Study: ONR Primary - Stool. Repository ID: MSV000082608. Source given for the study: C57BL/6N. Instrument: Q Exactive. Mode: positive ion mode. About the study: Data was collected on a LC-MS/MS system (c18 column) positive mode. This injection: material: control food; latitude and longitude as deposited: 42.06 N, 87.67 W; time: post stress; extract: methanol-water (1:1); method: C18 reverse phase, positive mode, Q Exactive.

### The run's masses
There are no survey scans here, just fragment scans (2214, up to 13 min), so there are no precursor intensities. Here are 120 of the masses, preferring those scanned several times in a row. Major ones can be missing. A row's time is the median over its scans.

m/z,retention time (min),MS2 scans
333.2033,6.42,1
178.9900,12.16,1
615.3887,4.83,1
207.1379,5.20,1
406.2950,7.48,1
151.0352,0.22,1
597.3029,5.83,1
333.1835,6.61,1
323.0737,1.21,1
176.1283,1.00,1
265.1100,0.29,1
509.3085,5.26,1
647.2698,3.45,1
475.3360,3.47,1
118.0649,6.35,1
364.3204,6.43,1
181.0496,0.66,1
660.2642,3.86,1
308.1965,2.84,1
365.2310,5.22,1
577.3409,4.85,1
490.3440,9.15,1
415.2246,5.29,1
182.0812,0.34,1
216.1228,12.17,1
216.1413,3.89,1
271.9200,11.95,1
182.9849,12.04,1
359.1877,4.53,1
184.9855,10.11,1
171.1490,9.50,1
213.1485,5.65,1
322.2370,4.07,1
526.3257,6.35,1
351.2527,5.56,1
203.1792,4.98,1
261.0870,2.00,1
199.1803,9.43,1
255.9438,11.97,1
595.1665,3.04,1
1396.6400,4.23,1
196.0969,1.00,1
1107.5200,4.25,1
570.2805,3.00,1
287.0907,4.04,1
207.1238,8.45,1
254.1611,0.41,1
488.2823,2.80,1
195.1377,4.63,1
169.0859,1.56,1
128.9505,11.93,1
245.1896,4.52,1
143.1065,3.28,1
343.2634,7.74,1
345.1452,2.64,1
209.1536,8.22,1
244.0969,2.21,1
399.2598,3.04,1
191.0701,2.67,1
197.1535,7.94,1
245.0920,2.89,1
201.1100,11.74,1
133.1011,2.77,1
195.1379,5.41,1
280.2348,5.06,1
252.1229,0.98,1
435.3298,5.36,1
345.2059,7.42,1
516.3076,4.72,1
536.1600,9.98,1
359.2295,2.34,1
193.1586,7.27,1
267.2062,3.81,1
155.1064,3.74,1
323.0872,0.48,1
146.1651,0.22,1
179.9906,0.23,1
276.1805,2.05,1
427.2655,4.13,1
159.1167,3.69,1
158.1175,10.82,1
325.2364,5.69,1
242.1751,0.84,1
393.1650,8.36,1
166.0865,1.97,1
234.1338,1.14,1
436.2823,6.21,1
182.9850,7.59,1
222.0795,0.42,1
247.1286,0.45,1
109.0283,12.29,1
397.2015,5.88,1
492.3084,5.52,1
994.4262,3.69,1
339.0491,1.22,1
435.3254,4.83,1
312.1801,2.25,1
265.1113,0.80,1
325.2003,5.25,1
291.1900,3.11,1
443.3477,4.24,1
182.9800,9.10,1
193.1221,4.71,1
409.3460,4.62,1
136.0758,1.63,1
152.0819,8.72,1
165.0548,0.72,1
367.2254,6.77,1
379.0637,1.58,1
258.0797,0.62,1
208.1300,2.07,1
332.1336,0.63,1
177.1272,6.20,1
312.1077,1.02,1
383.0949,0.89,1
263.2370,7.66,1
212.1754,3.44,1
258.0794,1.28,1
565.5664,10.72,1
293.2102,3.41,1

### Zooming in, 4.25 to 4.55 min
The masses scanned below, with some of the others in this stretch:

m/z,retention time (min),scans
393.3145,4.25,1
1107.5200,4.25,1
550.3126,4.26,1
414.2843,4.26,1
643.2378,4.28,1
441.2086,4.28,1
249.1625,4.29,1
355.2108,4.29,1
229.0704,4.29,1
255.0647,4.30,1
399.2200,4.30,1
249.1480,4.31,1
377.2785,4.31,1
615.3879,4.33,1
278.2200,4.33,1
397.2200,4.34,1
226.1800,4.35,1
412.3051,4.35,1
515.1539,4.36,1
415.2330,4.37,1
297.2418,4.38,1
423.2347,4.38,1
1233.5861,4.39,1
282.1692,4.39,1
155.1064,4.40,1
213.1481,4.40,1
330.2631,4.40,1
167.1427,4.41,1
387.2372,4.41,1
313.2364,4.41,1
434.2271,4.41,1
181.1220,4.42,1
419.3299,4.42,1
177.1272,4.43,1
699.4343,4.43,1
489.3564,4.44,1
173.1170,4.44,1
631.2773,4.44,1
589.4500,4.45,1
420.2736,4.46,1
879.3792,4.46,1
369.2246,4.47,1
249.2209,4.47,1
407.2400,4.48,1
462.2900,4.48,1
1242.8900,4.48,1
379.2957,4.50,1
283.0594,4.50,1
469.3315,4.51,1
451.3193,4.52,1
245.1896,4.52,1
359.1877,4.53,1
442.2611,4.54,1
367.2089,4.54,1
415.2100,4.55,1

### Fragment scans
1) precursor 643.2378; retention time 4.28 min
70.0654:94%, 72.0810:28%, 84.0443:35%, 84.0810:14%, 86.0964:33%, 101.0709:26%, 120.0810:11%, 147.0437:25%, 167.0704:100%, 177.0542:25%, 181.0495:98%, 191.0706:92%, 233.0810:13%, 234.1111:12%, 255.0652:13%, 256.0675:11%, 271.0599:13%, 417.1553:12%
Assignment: By mass alone: 120.0810 C8H10N+, 101.0709 C4H9N2O+, 86.0964 C5H12N+, 84.0810 C5H10N+, 84.0443 C4H6NO+, 72.0810 C4H10N+, 70.0654 C4H8N+. Possible markers: 86.0964 (leucine or isoleucine immonium), 84.0443 (glutamate or glutamine fragment), 70.0654 (proline immonium).

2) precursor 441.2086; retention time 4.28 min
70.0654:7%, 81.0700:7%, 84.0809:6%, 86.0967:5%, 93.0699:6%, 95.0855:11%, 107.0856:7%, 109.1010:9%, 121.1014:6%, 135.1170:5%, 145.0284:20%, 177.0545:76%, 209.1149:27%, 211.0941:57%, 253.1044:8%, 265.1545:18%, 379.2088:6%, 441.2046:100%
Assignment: By mass alone: 135.1170 C10H15+, 121.1014 C9H13+, 109.1010 C8H13+, 107.0856 C8H11+, 95.0855 C7H11+, 93.0699 C7H9+, 86.0967 C5H12N+, 84.0809 C5H10N+, 81.0700 C6H9+, 70.0654 C4H8N+.

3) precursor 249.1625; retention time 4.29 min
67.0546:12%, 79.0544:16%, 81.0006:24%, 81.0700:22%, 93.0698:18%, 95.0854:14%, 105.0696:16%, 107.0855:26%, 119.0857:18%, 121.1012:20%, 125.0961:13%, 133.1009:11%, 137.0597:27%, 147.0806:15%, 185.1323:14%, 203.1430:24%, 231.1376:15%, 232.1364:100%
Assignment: Ion C11H25N2O2S+, likely [M+NH4]+ of C11H21NO2S; structure open. Confidence 0.89. Class: Sulfonyls. A better scan would help confirm this.
Possible structures for C11H21NO2S [M+NH4]+ (probability):
  Rorifone, CS(=O)(=O)CCCCCCCCCC#N, p=0.40
  other, p=0.60
Annotated peaks:
  m/z 67.0546 C5H7+
  m/z 79.0544 C6H7+
  m/z 81.0006 CH5O2S+
  m/z 81.0700 C6H9+
  m/z 93.0698 C7H9+
  m/z 95.0854 C7H11+
  m/z 105.0696 C8H9+
  m/z 107.0855 C8H11+
  m/z 119.0857 C9H11+
  m/z 121.1012 C9H13+
  m/z 125.0961 C8H13O+
  m/z 133.1009 C10H13+
  m/z 232.1364 C11H22NO2S+ (loss of NH3)

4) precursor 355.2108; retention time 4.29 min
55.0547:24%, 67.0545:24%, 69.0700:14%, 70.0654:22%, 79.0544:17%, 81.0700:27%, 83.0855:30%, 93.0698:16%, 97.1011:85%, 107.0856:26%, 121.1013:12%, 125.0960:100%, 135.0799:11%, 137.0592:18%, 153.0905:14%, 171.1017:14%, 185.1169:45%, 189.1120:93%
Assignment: By mass alone: 171.1017 C9H15O3+, 125.0960 C8H13O+, 121.1013 C9H13+, 107.0856 C8H11+, 97.1011 C7H13+, 93.0698 C7H9+, 83.0855 C6H11+, 81.0700 C6H9+, 79.0544 C6H7+, 70.0654 C4H8N+, 69.0700 C5H9+, 67.0545 C5H7+, 55.0547 C4H7+. Possible markers: 70.0654 (proline immonium).

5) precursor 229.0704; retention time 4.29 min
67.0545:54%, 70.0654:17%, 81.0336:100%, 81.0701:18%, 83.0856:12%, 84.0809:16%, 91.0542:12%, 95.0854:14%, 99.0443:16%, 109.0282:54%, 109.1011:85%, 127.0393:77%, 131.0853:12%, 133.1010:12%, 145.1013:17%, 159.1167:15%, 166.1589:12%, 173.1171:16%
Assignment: By mass alone: 127.0393 C6H7O3+, 109.0282 C6H5O2+, 99.0443 C5H7O2+, 95.0854 C7H11+, 91.0542 C7H7+, 83.0856 C6H11+, 81.0701 C6H9+, 81.0336 C5H5O+, 70.0654 C4H8N+, 67.0545 C5H7+. Possible markers: 70.0654 (proline immonium).

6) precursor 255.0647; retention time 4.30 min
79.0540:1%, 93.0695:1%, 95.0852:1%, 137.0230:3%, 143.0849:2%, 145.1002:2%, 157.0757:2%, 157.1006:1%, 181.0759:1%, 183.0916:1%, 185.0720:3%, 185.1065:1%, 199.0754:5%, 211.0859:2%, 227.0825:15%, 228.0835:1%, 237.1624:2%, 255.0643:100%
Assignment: Best ion formula, uncertain: C15H11O4+.

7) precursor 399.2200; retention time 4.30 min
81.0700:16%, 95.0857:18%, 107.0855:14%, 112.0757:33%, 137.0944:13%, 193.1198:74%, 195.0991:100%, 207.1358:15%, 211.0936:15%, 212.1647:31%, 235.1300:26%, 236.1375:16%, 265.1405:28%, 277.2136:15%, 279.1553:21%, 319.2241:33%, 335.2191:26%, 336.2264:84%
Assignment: By mass alone: 112.0757 C6H10NO+, 107.0855 C8H11+, 95.0857 C7H11+, 81.0700 C6H9+.

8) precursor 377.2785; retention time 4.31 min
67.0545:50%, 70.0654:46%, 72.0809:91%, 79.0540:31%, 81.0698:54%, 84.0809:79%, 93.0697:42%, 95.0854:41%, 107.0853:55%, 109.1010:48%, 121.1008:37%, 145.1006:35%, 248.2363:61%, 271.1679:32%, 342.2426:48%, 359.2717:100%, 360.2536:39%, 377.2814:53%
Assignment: Best ion formula, uncertain: C22H37N2O3+. Confidence 0.55.
Possible structures for C22H36N2O3 [M+H]+ (probability):
  CC(=NO)C1CCC2C3CCC4CC(=NO)CCC4(C)C3C(C)(O)CC12C, p=0.10
  other, p=0.90
Annotated peaks:
  m/z 67.0545 C5H7+
  m/z 70.0654 C4H8N+
  m/z 72.0809 C4H10N+
  m/z 79.0540 C6H7+
  m/z 81.0698 C6H9+
  m/z 84.0809 C5H10N+
  m/z 93.0697 C7H9+
  m/z 95.0854 C7H11+
  m/z 107.0853 C8H11+
  m/z 109.1010 C8H13+
  m/z 121.1008 C9H13+
  m/z 145.1006 C11H13+
  m/z 248.2363 C17H30N+
  m/z 342.2426 C22H32NO2+ (loss of H2O + NH3)
  m/z 360.2536 C22H34NO3+ (loss of NH3)
  m/z 377.2814 precursor

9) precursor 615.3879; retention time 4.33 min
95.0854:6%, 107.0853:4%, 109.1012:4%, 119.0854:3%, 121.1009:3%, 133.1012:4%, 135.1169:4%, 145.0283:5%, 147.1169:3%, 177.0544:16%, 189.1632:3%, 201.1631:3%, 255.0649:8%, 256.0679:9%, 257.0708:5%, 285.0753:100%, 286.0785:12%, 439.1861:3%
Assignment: Best ion formula, uncertain: C36H55O8+. A better scan would help confirm this. Confidence 0.90.
Annotated peaks:
  m/z 95.0854 C7H11+
  m/z 109.1012 C8H13+
  m/z 133.1012 C10H13+
  m/z 135.1169 C10H15+
  m/z 145.0283 C9H5O2+
  m/z 177.0544 C10H9O3+
  m/z 255.0649 C15H11O4+
  m/z 285.0753 C16H13O5+

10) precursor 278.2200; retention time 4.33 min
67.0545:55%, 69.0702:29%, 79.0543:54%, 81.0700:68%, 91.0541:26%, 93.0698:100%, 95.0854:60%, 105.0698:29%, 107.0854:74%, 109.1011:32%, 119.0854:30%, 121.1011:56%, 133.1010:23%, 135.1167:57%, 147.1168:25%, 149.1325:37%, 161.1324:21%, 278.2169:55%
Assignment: Best ion formula, uncertain: C18H29O2+. The selected precursor is its M+1 isotope peak. Confidence 0.55.

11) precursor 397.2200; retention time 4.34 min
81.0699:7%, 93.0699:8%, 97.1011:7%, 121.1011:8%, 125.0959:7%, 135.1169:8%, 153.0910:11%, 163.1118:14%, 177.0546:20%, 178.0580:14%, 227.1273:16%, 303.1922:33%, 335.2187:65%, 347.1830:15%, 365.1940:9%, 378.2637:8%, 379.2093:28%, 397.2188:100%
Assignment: Ranked ion formulas (unconfirmed): C19H34NaO7+ 0.43. Neutral losses: H2O to 379.2093, CH4O to 365.1940. By mass alone: 163.1118 C11H15O+, 135.1169 C10H15+, 125.0959 C8H13O+, 121.1011 C9H13+, 97.1011 C7H13+, 93.0699 C7H9+, 81.0699 C6H9+.

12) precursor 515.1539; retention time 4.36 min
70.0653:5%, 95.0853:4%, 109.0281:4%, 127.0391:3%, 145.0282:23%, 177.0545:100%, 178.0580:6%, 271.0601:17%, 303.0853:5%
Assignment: Best ion formula, uncertain: C26H27O11+. Confidence 0.90.
Possible structures for C26H28O12 [M+H-H2O]+ (probability):
  COc1cc(C=CC(=O)OC2C(O)C(O)C(O)C(OC(=O)C=Cc3ccc(O)c(OC)c3)C2O)ccc1O, p=0.09
  COc1cc(C=CC(=O)OC2C(O)C(O)C(OC(=O)C=Cc3ccc(O)c(OC)c3)C(O)C2O)ccc1O, p=0.06
  other, p=0.85
Annotated peaks:
  m/z 145.0282 C9H5O2+
  m/z 177.0545 C10H9O3+
  m/z 271.0601 C15H11O5+
  m/z 303.0853 C16H15O6+

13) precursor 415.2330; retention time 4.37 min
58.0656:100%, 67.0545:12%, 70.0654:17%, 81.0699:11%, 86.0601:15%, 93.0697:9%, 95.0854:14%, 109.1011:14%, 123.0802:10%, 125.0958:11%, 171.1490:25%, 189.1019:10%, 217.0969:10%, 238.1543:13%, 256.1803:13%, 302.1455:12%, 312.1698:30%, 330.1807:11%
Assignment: Tentatively Tentoxin, CC(C)CC1NC(=O)C(C)N(C)C(=O)CNC(=O)C(=Cc2ccccc2)N(C)C1=O or a related isomer (C22H30N4O4, [M+H]+). Confidence 0.58.
Annotated peaks:
  m/z 58.0656 C3H8N+
  m/z 67.0545 C5H7+
  m/z 70.0654 C4H8N+
  m/z 81.0699 C6H9+
  m/z 86.0601 C4H8NO+
  m/z 93.0697 C7H9+
  m/z 95.0854 C7H11+
  m/z 109.1011 C8H13+
  m/z 123.0802 C8H11O+
  m/z 125.0958 C8H13O+
  m/z 171.1490 C9H19N2O+
  m/z 189.1019 C11H13N2O+
  m/z 217.0969 C12H13N2O2+
  m/z 238.1543 C12H20N3O2+
  m/z 256.1803 C16H22N3+
  m/z 312.1698 C18H22N3O2+
  m/z 330.1807 C18H24N3O3+ (loss of C4H7NO)

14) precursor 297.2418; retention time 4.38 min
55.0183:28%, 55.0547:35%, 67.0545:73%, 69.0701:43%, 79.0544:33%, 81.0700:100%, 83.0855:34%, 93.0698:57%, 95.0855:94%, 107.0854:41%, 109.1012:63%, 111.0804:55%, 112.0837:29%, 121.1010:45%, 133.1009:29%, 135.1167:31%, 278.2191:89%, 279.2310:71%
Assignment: Tentatively the lipid FA 18:1;O2 (C18H34O4, [M+H-H2O]+). Confidence 0.53.
Annotated peaks:
  m/z 55.0183 C3H3O+
  m/z 55.0547 C4H7+
  m/z 67.0545 C5H7+
  m/z 69.0701 C5H9+
  m/z 79.0544 C6H7+
  m/z 81.0700 C6H9+
  m/z 83.0855 C6H11+
  m/z 93.0698 C7H9+
  m/z 95.0855 C7H11+
  m/z 107.0854 C8H11+
  m/z 109.1012 C8H13+
  m/z 111.0804 C7H11O+
  m/z 121.1010 C9H13+
  m/z 133.1009 C10H13+
  m/z 135.1167 C10H15+
  m/z 279.2310 C18H31O2+ (loss of H2O)

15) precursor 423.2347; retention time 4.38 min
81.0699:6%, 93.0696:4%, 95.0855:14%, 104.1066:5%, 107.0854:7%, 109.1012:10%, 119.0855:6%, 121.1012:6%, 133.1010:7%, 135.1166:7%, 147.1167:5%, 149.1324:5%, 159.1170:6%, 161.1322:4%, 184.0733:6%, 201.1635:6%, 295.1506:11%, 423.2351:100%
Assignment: By mass alone: 161.1322 C12H17+, 159.1170 C12H15+, 149.1324 C11H17+, 147.1167 C11H15+, 135.1166 C10H15+, 133.1010 C10H13+, 121.1012 C9H13+, 119.0855 C9H11+, 109.1012 C8H13+, 107.0854 C8H11+, 104.1066 C5H14NO+, 95.0855 C7H11+, 93.0696 C7H9+, 81.0699 C6H9+. Possible markers: 104.1066 (choline).

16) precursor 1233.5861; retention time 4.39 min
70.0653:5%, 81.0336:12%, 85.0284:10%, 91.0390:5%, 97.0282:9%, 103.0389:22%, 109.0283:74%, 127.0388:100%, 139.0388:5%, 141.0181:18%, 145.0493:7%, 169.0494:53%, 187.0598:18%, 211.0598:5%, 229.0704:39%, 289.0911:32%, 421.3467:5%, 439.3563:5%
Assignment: Best ion formula, uncertain: C59H93O27+. Confidence 0.80.
Annotated peaks:
  m/z 81.0336 C5H5O+
  m/z 85.0284 C4H5O2+
  m/z 91.0390 C3H7O3+
  m/z 97.0282 C5H5O2+
  m/z 103.0389 C4H7O3+
  m/z 109.0283 C6H5O2+
  m/z 127.0388 C6H7O3+
  m/z 139.0388 C7H7O3+
  m/z 141.0181 C6H5O4+
  m/z 145.0493 C6H9O4+
  m/z 169.0494 C8H9O4+
  m/z 187.0598 C8H11O5+
  m/z 211.0598 C10H11O5+
  m/z 229.0704 C10H13O6+
  m/z 289.0911 C12H17O8+
  m/z 421.3467 C30H45O+
  m/z 439.3563 C30H47O2+

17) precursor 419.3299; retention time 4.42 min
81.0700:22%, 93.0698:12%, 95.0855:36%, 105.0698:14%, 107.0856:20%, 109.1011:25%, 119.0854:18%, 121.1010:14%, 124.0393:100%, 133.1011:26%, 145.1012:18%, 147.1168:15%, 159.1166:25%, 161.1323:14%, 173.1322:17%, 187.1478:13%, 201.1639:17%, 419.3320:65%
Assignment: Best ion formula, uncertain: C30H43O+. Confidence 0.76.
Annotated peaks:
  m/z 81.0700 C6H9+
  m/z 93.0698 C7H9+
  m/z 95.0855 C7H11+
  m/z 105.0698 C8H9+
  m/z 107.0856 C8H11+
  m/z 109.1011 C8H13+
  m/z 119.0854 C9H11+
  m/z 121.1010 C9H13+
  m/z 133.1011 C10H13+
  m/z 145.1012 C11H13+
  m/z 147.1168 C11H15+
  m/z 159.1166 C12H15+
  m/z 161.1323 C12H17+
  m/z 173.1322 C13H17+
  m/z 187.1478 C14H19+
  m/z 201.1639 C15H21+
  m/z 419.3320 precursor

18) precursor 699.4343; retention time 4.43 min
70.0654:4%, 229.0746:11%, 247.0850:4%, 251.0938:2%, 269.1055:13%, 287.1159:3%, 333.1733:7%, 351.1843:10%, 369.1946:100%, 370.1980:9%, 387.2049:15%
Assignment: Ranked ion formulas (unconfirmed): C36H64N2O9P+ 0.10.

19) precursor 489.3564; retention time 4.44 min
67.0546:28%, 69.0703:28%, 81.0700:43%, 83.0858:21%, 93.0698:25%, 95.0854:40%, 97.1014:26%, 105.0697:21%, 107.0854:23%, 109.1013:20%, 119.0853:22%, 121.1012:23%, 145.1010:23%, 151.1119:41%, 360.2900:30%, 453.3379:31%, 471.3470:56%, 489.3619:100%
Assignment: Neutral losses: H2O to 471.3470. By mass alone: 151.1119 C10H15O+, 145.1010 C11H13+, 121.1012 C9H13+, 119.0853 C9H11+, 109.1013 C8H13+, 107.0854 C8H11+, 105.0697 C8H9+, 97.1014 C7H13+, 95.0854 C7H11+, 93.0698 C7H9+, 83.0858 C6H11+, 81.0700 C6H9+, 69.0703 C5H9+, 67.0546 C5H7+.

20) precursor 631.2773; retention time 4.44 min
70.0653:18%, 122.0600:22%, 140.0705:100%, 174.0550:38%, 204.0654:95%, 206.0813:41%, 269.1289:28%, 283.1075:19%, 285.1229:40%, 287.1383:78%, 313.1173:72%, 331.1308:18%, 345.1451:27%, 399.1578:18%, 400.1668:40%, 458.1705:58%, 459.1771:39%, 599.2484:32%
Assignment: Tentatively C=CC1=C(C)C(=Cc2[nH]c(C3c4[nH]c(CC5NC(=O)C(C)=C5CCO)c(C)c4C(=O)C3C(=O)OC)c(CCC(=O)O)c2C)NC1=O or a related isomer (C34H38N4O8, [M+H]+). Confidence 0.52. Class: Tetrapyrroles and derivatives.
Possible structures for C34H38N4O8 [M+H]+ (probability):
  C=CC1=C(C)C(=Cc2[nH]c(C3c4[nH]c(CC5NC(=O)C(C)=C5CCO)c(C)c4C(=O)C3C(=O)OC)c(CCC(=O)O)c2C)NC1=O, p=0.40
  C=CC1=C(C)C(c2[nH]c(C3c4[nH]c(Cc5[nH]c(C=O)c(C)c5CCO)c(C)c4C(=O)C3C(=O)OC)c(CCC(=O)O)c2C)NC1=O, p=0.03
  other, p=0.57
Annotated peaks:
  m/z 70.0653 C4H8N+
  m/z 122.0600 C7H8NO+
  m/z 140.0705 C7H10NO2+
  m/z 174.0550 C10H8NO2+
  m/z 204.0654 C11H10NO3+
  m/z 206.0813 C11H12NO3+
  m/z 269.1289 C16H17N2O2+
  m/z 283.1075 C16H15N2O3+
  m/z 285.1229 C16H17N2O3+
  m/z 287.1383 C16H19N2O3+
  m/z 313.1173 C17H17N2O4+
  m/z 331.1308 C20H17N3O2+•
  m/z 345.1451 C18H21N2O5+
  m/z 399.1578 C26H23O4+
  m/z 458.1705 C26H24N3O5+
  m/z 459.1771 C23H27N2O8+
  m/z 599.2484 C33H35N4O7+ (loss of CH4O)

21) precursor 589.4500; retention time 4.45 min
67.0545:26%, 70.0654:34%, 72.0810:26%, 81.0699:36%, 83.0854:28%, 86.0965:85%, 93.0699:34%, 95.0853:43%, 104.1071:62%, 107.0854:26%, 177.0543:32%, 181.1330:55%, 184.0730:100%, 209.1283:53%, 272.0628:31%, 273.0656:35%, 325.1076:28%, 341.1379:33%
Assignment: By mass alone: 107.0854 C8H11+, 104.1071 C5H14NO+, 95.0853 C7H11+, 93.0699 C7H9+, 86.0965 C5H12N+, 83.0854 C6H11+, 81.0699 C6H9+, 72.0810 C4H10N+, 70.0654 C4H8N+, 67.0545 C5H7+. Possible markers: 104.1071 (choline), 70.0654 (proline immonium).

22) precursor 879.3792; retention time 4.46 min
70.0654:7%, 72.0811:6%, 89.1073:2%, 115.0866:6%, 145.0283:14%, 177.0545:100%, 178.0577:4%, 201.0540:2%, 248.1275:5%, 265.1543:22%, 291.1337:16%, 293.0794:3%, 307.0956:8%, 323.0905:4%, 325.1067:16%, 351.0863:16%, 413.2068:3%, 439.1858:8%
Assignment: Best ion formula, uncertain: C48H55N4O12+. Confidence 0.89.
Annotated peaks:
  m/z 70.0654 C4H8N+
  m/z 72.0811 C4H10N+
  m/z 115.0866 C5H11N2O+
  m/z 145.0283 C9H5O2+
  m/z 177.0545 C10H9O3+
  m/z 248.1275 C14H18NO3+
  m/z 265.1543 C14H21N2O3+
  m/z 291.1337 C15H19N2O4+
  m/z 307.0956 C19H15O4+
  m/z 325.1067 C19H17O5+
  m/z 439.1858 C24H27N2O6+

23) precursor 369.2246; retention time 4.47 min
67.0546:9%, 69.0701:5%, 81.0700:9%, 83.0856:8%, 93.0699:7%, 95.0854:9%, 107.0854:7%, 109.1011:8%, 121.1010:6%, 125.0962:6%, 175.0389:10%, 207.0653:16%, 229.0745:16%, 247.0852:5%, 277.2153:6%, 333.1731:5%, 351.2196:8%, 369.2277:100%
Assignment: By mass alone: 125.0962 C8H13O+, 121.1010 C9H13+, 109.1011 C8H13+, 107.0854 C8H11+, 95.0854 C7H11+, 93.0699 C7H9+, 83.0856 C6H11+, 81.0700 C6H9+, 69.0701 C5H9+, 67.0546 C5H7+.

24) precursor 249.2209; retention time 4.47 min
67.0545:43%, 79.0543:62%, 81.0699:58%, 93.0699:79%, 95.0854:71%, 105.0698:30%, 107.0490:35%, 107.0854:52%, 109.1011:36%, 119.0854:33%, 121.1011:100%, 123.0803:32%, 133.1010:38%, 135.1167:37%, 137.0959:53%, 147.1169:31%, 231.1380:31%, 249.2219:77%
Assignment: Composition C17H29O+; not identified further. A better scan would help confirm this. Confidence 0.97.
Annotated peaks:
  m/z 67.0545 C5H7+
  m/z 79.0543 C6H7+
  m/z 81.0699 C6H9+
  m/z 93.0699 C7H9+
  m/z 95.0854 C7H11+
  m/z 105.0698 C8H9+
  m/z 107.0490 C7H7O+
  m/z 107.0854 C8H11+
  m/z 109.1011 C8H13+
  m/z 119.0854 C9H11+
  m/z 121.1011 C9H13+
  m/z 123.0803 C8H11O+
  m/z 133.1010 C10H13+
  m/z 135.1167 C10H15+
  m/z 137.0959 C9H13O+
  m/z 147.1169 C11H15+
  m/z 249.2219 precursor

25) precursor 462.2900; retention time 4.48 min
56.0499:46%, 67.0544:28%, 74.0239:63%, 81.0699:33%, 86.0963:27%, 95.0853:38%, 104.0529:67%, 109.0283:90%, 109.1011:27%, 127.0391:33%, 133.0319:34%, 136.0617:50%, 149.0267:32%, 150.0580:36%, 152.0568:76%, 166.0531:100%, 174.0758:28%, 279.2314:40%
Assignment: Best ion formula, uncertain: C19H44NO11+. This spectrum alone may not be enough to confirm it. Confidence 0.52.
Annotated peaks:
  m/z 67.0544 C5H7+
  m/z 81.0699 C6H9+
  m/z 95.0853 C7H11+
  m/z 109.0283 C6H5O2+
  m/z 109.1011 C8H13+
  m/z 127.0391 C6H7O3+
  m/z 174.0758 C7H12NO4+
  m/z 279.2314 C18H31O2+

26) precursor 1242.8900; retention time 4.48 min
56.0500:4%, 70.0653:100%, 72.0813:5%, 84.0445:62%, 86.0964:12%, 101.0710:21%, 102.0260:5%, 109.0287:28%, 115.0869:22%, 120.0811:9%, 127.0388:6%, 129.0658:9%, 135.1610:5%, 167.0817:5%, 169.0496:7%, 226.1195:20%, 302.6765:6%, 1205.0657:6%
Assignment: By mass alone: 129.0658 C5H9N2O2+, 127.0388 C6H7O3+, 120.0811 C8H10N+, 115.0869 C5H11N2O+, 109.0287 C6H5O2+, 101.0710 C4H9N2O+, 86.0964 C5H12N+, 84.0445 C4H6NO+, 72.0813 C4H10N+, 70.0653 C4H8N+. Possible markers: 84.0445 (glutamate or glutamine fragment), 70.0653 (proline immonium).

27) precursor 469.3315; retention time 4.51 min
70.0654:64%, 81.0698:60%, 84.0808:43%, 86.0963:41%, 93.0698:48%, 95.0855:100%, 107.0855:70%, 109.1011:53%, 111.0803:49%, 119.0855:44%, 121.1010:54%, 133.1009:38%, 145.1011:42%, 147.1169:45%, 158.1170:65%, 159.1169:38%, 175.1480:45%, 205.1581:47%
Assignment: Ranked ion formulas (unconfirmed): C22H49N2O6S+ 0.10. By mass alone: 159.1169 C12H15+, 147.1169 C11H15+, 145.1011 C11H13+, 133.1009 C10H13+, 121.1010 C9H13+, 119.0855 C9H11+, 111.0803 C7H11O+, 109.1011 C8H13+, 107.0855 C8H11+, 95.0855 C7H11+, 93.0698 C7H9+, 86.0963 C5H12N+, 84.0808 C5H10N+, 81.0698 C6H9+, 70.0654 C4H8N+. Possible markers: 86.0963 (leucine or isoleucine immonium), 84.0808 (lysine or pipecolate immonium), 70.0654 (proline immonium).

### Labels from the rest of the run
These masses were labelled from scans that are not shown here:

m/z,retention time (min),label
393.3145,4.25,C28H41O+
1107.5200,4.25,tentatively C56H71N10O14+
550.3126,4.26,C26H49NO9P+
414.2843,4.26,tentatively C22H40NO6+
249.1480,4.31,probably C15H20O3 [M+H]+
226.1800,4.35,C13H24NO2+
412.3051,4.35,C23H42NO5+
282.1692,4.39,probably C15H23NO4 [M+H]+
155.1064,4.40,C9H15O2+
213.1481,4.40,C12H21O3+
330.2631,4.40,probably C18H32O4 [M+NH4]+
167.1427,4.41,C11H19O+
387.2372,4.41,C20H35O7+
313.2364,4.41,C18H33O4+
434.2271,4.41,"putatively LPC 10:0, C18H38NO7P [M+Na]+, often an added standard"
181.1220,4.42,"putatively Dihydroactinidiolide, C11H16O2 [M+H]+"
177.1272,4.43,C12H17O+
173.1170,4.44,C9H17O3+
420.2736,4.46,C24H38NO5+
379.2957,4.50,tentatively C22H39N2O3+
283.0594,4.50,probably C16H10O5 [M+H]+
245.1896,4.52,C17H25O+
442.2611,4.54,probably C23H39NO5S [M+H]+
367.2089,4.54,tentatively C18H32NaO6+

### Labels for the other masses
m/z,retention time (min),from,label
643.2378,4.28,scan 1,unknown
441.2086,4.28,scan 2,unknown
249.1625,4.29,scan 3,probably C11H21NO2S [M+NH4]+
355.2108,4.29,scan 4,unknown
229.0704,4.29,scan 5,unknown
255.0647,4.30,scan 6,tentatively C15H11O4+
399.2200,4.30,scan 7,unknown
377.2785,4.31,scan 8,tentatively C22H37N2O3+
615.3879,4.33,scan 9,tentatively C36H55O8+
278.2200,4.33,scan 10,perhaps an isotope peak of C18H29O2+
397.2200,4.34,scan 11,unknown
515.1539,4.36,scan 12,tentatively C26H27O11+
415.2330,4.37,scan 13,"tentatively Tentoxin or an isomer, C22H30N4O4 [M+H]+"
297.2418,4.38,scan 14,"tentatively FA 18:1;O2, C18H34O4 [M+H-H2O]+"
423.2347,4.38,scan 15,unknown
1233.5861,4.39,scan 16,tentatively C59H93O27+
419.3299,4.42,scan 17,tentatively C30H43O+
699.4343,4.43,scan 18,unknown
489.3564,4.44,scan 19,unknown
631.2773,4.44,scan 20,"tentatively C=CC1=C(C)C(=Cc2[nH]c(C3c4[nH]c(CC5NC(=O)C(C)=C5CCO)c(C)c4C(=O)C3C(=O)OC)c(CCC(=O)O)c2C)NC1=O or an isomer, C34H38N4O8 [M+H]+"
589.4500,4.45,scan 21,unknown
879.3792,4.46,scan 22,tentatively C48H55N4O12+
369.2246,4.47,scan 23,unknown
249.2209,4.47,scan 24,probably C17H29O+
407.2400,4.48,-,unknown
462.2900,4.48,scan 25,tentatively C19H44NO11+
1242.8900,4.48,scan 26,unknown
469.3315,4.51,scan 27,unknown
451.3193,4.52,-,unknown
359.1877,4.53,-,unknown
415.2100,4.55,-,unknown